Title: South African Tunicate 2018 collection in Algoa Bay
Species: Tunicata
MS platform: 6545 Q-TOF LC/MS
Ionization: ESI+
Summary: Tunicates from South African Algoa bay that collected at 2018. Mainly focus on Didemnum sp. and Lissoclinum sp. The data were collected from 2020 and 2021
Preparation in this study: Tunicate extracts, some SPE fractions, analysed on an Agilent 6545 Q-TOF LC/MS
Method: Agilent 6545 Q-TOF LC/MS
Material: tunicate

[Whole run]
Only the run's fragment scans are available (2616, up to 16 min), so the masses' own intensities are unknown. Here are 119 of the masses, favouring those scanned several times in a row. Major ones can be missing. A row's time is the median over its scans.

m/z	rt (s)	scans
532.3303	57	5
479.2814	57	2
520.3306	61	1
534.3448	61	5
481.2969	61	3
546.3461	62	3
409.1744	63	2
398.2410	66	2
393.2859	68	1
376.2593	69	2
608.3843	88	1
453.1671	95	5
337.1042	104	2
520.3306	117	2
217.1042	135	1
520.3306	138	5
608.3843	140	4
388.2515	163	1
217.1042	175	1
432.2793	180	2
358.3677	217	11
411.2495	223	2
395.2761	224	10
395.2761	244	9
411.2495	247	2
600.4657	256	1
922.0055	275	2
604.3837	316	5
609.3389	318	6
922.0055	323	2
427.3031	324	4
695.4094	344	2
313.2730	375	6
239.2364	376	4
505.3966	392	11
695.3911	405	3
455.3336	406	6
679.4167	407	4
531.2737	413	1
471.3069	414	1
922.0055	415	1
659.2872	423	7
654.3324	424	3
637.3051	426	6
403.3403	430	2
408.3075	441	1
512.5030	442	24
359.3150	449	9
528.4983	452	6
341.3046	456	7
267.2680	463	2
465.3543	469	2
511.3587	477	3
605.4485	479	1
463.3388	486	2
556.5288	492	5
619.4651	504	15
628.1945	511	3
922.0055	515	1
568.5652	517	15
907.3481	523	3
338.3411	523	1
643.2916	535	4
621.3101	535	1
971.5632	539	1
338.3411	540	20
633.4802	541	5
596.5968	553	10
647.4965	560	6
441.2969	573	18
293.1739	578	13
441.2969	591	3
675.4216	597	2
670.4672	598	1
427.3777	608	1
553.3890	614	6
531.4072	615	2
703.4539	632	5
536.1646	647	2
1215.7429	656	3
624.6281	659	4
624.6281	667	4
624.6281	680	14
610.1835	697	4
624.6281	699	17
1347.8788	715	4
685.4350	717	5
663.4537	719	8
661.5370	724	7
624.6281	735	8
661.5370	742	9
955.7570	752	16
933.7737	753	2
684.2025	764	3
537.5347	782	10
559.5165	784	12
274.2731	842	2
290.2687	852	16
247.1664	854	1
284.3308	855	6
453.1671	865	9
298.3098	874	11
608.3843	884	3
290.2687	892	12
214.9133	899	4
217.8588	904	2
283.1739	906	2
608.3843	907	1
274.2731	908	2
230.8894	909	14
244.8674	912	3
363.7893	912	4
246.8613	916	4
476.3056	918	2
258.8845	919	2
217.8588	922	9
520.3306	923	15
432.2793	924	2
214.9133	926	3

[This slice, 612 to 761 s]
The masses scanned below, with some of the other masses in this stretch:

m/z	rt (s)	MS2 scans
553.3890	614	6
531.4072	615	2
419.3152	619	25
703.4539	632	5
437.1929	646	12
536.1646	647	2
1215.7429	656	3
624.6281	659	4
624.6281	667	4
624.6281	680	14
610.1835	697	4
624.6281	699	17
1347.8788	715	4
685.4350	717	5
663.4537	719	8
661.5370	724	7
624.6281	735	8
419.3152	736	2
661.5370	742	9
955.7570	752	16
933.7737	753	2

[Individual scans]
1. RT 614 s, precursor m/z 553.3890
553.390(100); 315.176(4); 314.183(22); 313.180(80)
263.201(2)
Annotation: C30H58NaO5S+; most likely C30H58O5S as [M+Na]+. No structure assigned.
Fragment ions: 313.180 C15H30NaO3S+; 553.390 precursor
Ranked candidates for C30H58O5S [M+Na]+: 0.21 Didodecyl 3,3'-sulphinylbispropionate, CCCCCCCCCCCCOC(=O)CC[S+]([O-])CCC(=O)OCCCCCCCCCCCC; 0.79 something else

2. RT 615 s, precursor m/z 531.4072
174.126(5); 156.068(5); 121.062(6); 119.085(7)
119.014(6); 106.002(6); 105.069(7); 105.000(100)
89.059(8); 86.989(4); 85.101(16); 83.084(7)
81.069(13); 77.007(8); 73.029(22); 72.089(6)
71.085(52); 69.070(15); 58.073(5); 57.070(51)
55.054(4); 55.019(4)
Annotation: Elutes with scan 1, and together they fit one molecule, C30H58O5S, as [M+Na]+ there and [M+H]+ here. Likely CCCCCCCCCCCCOC(=O)CCSCCC(=O)OCCCCCCC(O)CCCCC or a close isomer (C30H58O5S, [M+H]+). Likely class: Carboxylic acids and derivatives.
Fragment ions: 55.019 C3H3O+; 55.054 C4H7+; 57.070 C4H9+; 69.070 C5H9+; 71.085 C5H11+; 73.029 C3H5O2+; 81.069 C6H9+; 85.101 C6H13+; 86.989 C3H3OS+; 105.000 C3H5O2S+; 119.085 C9H11+

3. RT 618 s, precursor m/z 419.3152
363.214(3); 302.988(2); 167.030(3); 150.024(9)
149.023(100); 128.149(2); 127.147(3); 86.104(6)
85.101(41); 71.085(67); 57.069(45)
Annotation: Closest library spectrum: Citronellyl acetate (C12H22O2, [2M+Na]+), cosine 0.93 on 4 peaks; too weak to name it. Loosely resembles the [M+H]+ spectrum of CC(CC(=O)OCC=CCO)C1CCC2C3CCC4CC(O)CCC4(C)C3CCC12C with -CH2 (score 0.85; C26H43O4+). Candidate ion formulas, none certain: C26H43O4+ 0.88. Top candidate: [M+H]+ of C26H42O4. Assuming C26H43O4+: assigned ions: 149.023 C8H5O3+, 85.101 C6H13+, 71.085 C5H11+, 57.069 C4H9+.

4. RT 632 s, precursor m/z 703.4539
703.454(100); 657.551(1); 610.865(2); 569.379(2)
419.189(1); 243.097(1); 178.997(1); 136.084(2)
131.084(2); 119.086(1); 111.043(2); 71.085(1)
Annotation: C42H64NaO7+; most likely C42H64O7 as [M+Na]+. No structure assigned. This scan alone may not settle the call.
Fragment ions: 71.085 C5H11+; 111.043 C6H7O2+; 119.086 C9H11+; 569.379 C33H54NaO6+; 703.454 precursor
Ranked candidates for C42H64O7 [M+Na]+: 0.35 CCCCCCCCCCCCCCCCCC(=O)OCC(O)C1OC(c2ccc(C)c(C)c2)OC2COC(c3ccc(C)c(C)c3)OC21; 0.65 something else

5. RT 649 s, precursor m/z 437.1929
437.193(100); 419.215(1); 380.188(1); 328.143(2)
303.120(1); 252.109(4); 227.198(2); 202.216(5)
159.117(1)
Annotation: Tentative composition C24H30NaO6+. This scan alone may not settle the call.

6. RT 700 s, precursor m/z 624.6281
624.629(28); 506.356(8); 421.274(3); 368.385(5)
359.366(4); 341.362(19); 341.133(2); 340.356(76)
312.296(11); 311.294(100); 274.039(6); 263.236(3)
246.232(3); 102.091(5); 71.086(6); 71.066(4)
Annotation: Tentatively 2-[2-hydroxyethyl(octadecyl)amino]ethyl octadecanoate, CCCCCCCCCCCCCCCCCCN(CCO)CCOC(=O)CCCCCCCCCCCCCCCCC or a related isomer (C40H81NO3, [M+H]+). Likely class: Fatty Acyls.
Fragment ions: 71.086 C5H11+; 102.091 C5H12NO+; 311.294 C20H39O2+; 340.356 C22H46NO+; 624.629 precursor

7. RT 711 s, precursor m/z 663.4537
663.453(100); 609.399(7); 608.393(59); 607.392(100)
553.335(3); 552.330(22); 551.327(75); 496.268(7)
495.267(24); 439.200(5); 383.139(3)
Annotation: C42H63O4P, seen as [M+H]+. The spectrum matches Tris(2,4-di-tert-butylphenyl)phosphate, CC(C)(C)c1ccc(OP(=O)(Oc2ccc(C(C)(C)C)cc2C(C)(C)C)Oc2ccc(C(C)(C)C)cc2C(C)(C)C)c(C(C)(C)C)c1 (MSI level 2). (Organic phosphoric acids and derivatives).
Fragment ions: 383.139 C22H24O4P+; 495.267 C30H40O4P+; 551.327 C34H48O4P+; 607.392 C38H56O4P+; 663.453 precursor

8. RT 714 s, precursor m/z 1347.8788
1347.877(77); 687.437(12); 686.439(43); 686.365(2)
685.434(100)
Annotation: Comes out with scan 7, and the two masses fit one molecule, C42H63O4P, as [M+H]+ there and [2M+Na]+ here. The ion is then C84H126NaO8P2+.

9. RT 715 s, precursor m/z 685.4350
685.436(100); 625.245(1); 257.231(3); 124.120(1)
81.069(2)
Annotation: Comes out with scan 7, and together they fit one molecule, C42H63O4P, as [M+H]+ there and [M+Na]+ here. That would make the ion C42H63NaO4P+.

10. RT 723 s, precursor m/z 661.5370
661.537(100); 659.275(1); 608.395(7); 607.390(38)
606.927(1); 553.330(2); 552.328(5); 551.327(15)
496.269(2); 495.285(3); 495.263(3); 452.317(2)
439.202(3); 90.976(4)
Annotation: Tentative composition C39H74NaO6+. This scan alone may not settle the call.

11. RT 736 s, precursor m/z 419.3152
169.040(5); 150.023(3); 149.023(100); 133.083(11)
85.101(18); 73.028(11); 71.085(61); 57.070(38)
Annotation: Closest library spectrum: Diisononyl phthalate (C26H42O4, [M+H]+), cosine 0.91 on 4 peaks; too weak to name it. Candidate ion formulas, none certain: C26H43O4+ 0.87. Top candidate: [M+H]+ of C26H42O4. Assuming C26H43O4+: fragment formulas: 149.023 C8H5O3+, 85.101 C6H13+, 73.028 C3H5O2+, 71.085 C5H11+, 57.070 C4H9+.

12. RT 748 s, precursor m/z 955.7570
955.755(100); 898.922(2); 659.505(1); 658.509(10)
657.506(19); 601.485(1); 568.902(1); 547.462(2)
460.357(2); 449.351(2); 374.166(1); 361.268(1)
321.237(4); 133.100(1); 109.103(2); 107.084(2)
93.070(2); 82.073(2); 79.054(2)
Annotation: Tentative composition C57H104NaO9+.
Fragment ions: 79.054 C6H7+; 93.070 C7H9+; 460.357 C29H48O4+•; 659.505 C35H72NaO9+; 955.755 precursor

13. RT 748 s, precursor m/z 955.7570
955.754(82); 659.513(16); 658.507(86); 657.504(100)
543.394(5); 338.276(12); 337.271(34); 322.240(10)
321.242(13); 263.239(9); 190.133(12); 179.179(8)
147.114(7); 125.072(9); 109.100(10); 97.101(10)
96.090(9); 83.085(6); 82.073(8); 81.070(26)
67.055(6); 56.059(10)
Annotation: Tentative composition C57H104NaO9+.
Fragment ions: 67.055 C5H7+; 81.070 C6H9+; 83.085 C6H11+; 97.101 C7H13+; 109.100 C8H13+; 179.179 C13H23+; 337.271 C19H38NaO3+; 657.504 C39H70NaO6+; 955.754 precursor

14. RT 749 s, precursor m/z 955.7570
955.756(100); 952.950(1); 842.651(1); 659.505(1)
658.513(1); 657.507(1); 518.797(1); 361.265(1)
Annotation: Tentative composition C57H104NaO9+.
Fragment ions: 659.505 C35H72NaO9+; 955.756 precursor

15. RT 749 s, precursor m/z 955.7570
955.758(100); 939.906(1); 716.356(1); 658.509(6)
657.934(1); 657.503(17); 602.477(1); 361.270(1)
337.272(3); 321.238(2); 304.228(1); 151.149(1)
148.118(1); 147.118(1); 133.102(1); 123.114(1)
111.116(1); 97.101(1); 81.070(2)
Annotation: Tentative composition C57H104NaO9+.
Fragment ions: 81.070 C6H9+; 111.116 C8H15+; 133.102 C10H13+; 147.118 C11H15+; 361.270 C21H38NaO3+; 657.503 C39H70NaO6+; 955.758 precursor

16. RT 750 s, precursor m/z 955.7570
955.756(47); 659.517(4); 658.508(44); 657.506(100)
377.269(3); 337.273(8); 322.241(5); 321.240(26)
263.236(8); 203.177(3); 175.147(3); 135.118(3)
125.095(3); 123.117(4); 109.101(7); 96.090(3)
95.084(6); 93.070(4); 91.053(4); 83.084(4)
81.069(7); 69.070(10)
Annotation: Tentative composition C57H104NaO9+.
Fragment ions: 69.070 C5H9+; 81.069 C6H9+; 109.101 C8H13+; 123.117 C9H15+; 321.240 C18H34NaO3+; 955.756 precursor

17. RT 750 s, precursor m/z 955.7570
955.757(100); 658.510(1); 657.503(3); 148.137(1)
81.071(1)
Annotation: Tentative composition C57H104NaO9+.
Fragment ions: 81.071 C6H9+; 657.503 C39H70NaO6+; 658.510 C39H71NaO6+•; 955.757 precursor

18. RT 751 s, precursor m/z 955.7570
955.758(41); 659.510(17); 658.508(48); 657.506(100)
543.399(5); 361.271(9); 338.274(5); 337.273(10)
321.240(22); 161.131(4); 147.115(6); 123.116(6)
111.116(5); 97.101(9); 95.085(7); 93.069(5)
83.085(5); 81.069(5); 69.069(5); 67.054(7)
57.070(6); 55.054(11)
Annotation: Tentative composition C57H104NaO9+.
Fragment ions: 55.054 C4H7+; 57.070 C4H9+; 67.054 C5H7+; 81.069 C6H9+; 83.085 C6H11+; 93.069 C7H9+; 95.085 C7H11+; 97.101 C7H13+; 111.116 C8H15+; 123.116 C9H15+; 321.240 C18H34NaO3+; 361.271 C21H38NaO3+; 543.399 C32H56NaO5+; 955.758 precursor

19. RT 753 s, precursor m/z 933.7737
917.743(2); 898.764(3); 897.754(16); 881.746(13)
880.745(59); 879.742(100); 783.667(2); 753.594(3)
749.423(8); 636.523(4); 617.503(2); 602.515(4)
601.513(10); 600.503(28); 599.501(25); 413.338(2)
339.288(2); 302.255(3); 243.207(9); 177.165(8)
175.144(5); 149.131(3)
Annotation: Tentative composition C57H105O9+.
Fragment ions: 177.165 C13H21+; 599.501 C39H67O4+; 879.742 C57H99O6+; 897.754 C57H101O7+

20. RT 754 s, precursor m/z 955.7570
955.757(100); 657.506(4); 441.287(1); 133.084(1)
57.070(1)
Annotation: Tentative composition C57H104NaO9+.
Fragment ions: 57.070 C4H9+; 955.757 precursor

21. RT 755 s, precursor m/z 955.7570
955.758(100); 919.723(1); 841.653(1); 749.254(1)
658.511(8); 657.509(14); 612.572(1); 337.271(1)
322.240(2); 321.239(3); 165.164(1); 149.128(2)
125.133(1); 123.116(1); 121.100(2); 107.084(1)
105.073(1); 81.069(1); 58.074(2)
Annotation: Tentative composition C57H104NaO9+.
Fragment ions: 81.069 C6H9+; 123.116 C9H15+; 125.133 C9H17+; 165.164 C12H21+; 321.239 C18H34NaO3+; 337.271 C19H38NaO3+; 658.511 C39H71NaO6+•; 841.653 C50H90NaO8+; 955.758 precursor

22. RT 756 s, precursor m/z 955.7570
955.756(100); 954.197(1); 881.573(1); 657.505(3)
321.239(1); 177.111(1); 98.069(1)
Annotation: Tentative composition C57H104NaO9+.
Fragment ions: 321.239 C18H34NaO3+; 657.505 C39H70NaO6+; 955.756 precursor

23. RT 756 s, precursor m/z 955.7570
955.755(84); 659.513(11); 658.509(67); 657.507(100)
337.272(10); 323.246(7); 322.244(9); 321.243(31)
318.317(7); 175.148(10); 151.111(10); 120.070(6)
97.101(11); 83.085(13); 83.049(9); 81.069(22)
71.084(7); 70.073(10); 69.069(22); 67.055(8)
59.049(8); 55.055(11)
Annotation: Tentative composition C57H104NaO9+.
Fragment ions: 55.055 C4H7+; 59.049 C3H7O+; 67.055 C5H7+; 69.069 C5H9+; 81.069 C6H9+; 83.049 C5H7O+; 83.085 C6H11+; 97.101 C7H13+; 151.111 C10H15O+; 175.148 C13H19+; 321.243 C20H33O3+; 337.272 C19H38NaO3+; 955.755 precursor

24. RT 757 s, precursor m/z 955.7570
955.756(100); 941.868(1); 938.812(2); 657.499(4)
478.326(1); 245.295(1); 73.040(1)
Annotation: Composition C57H104NaO9+; not identified further. This scan alone may not settle the call.

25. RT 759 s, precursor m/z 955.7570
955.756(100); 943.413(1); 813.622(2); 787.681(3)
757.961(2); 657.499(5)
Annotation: Tentative composition C57H104NaO9+.

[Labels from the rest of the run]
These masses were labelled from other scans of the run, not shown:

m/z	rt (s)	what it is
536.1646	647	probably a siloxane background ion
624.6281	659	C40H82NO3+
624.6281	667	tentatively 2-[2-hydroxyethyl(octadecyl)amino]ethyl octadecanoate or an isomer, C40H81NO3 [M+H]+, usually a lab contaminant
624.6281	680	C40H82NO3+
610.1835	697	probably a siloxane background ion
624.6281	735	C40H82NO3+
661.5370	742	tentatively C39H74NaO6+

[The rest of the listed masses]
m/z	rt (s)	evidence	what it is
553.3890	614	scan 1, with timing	probably [M+Na]+ of the molecule that gives 531.4072 (likely CCCCCCCCCCCCOC(=O)CCSCCC(=O)OCCCCCCC(O)CCCCC or an isomer), usually a lab contaminant
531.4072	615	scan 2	likely CCCCCCCCCCCCOC(=O)CCSCCC(=O)OCCCCCCC(O)CCCCC or an isomer, C30H58O5S [M+H]+, usually a lab contaminant
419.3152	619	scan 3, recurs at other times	no label (perhaps background, or a peak's tail)
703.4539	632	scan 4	probably C42H64O7 [M+Na]+
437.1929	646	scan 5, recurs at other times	tentatively C24H30NaO6+ (perhaps background, or a peak's tail)
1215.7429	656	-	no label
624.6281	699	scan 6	tentatively 2-[2-hydroxyethyl(octadecyl)amino]ethyl octadecanoate or an isomer, C40H81NO3 [M+H]+, usually a lab contaminant
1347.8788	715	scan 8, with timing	probably [2M+Na]+ of the molecule that gives 663.4537 (putatively Tris(2,4-di-tert-butylphenyl)phosphate), usually a lab contaminant
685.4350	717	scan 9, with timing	probably [M+Na]+ of the molecule that gives 663.4537 (putatively Tris(2,4-di-tert-butylphenyl)phosphate), usually a lab contaminant
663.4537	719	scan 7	putatively Tris(2,4-di-tert-butylphenyl)phosphate, C42H63O4P [M+H]+, usually a lab contaminant
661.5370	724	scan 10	tentatively C39H74NaO6+
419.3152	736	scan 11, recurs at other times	no label (perhaps background, or a peak's tail)
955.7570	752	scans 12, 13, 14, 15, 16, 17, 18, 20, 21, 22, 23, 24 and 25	tentatively C57H104NaO9+
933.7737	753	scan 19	tentatively C57H105O9+

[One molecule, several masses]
- At 615 s, 2 masses probably come from one molecule, likely CCCCCCCCCCCCOC(=O)CCSCCC(=O)OCCCCCCC(O)CCCCC or an isomer (C30H58O5S), usually a lab contaminant: 531.4072 [M+H]+ and 553.3890 [M+Na]+.
- At 719 s, 3 masses probably come from one molecule, putatively Tris(2,4-di-tert-butylphenyl)phosphate (C42H63O4P), usually a lab contaminant: 663.4537 [M+H]+, 685.4350 [M+Na]+ and 1347.8788 [2M+Na]+.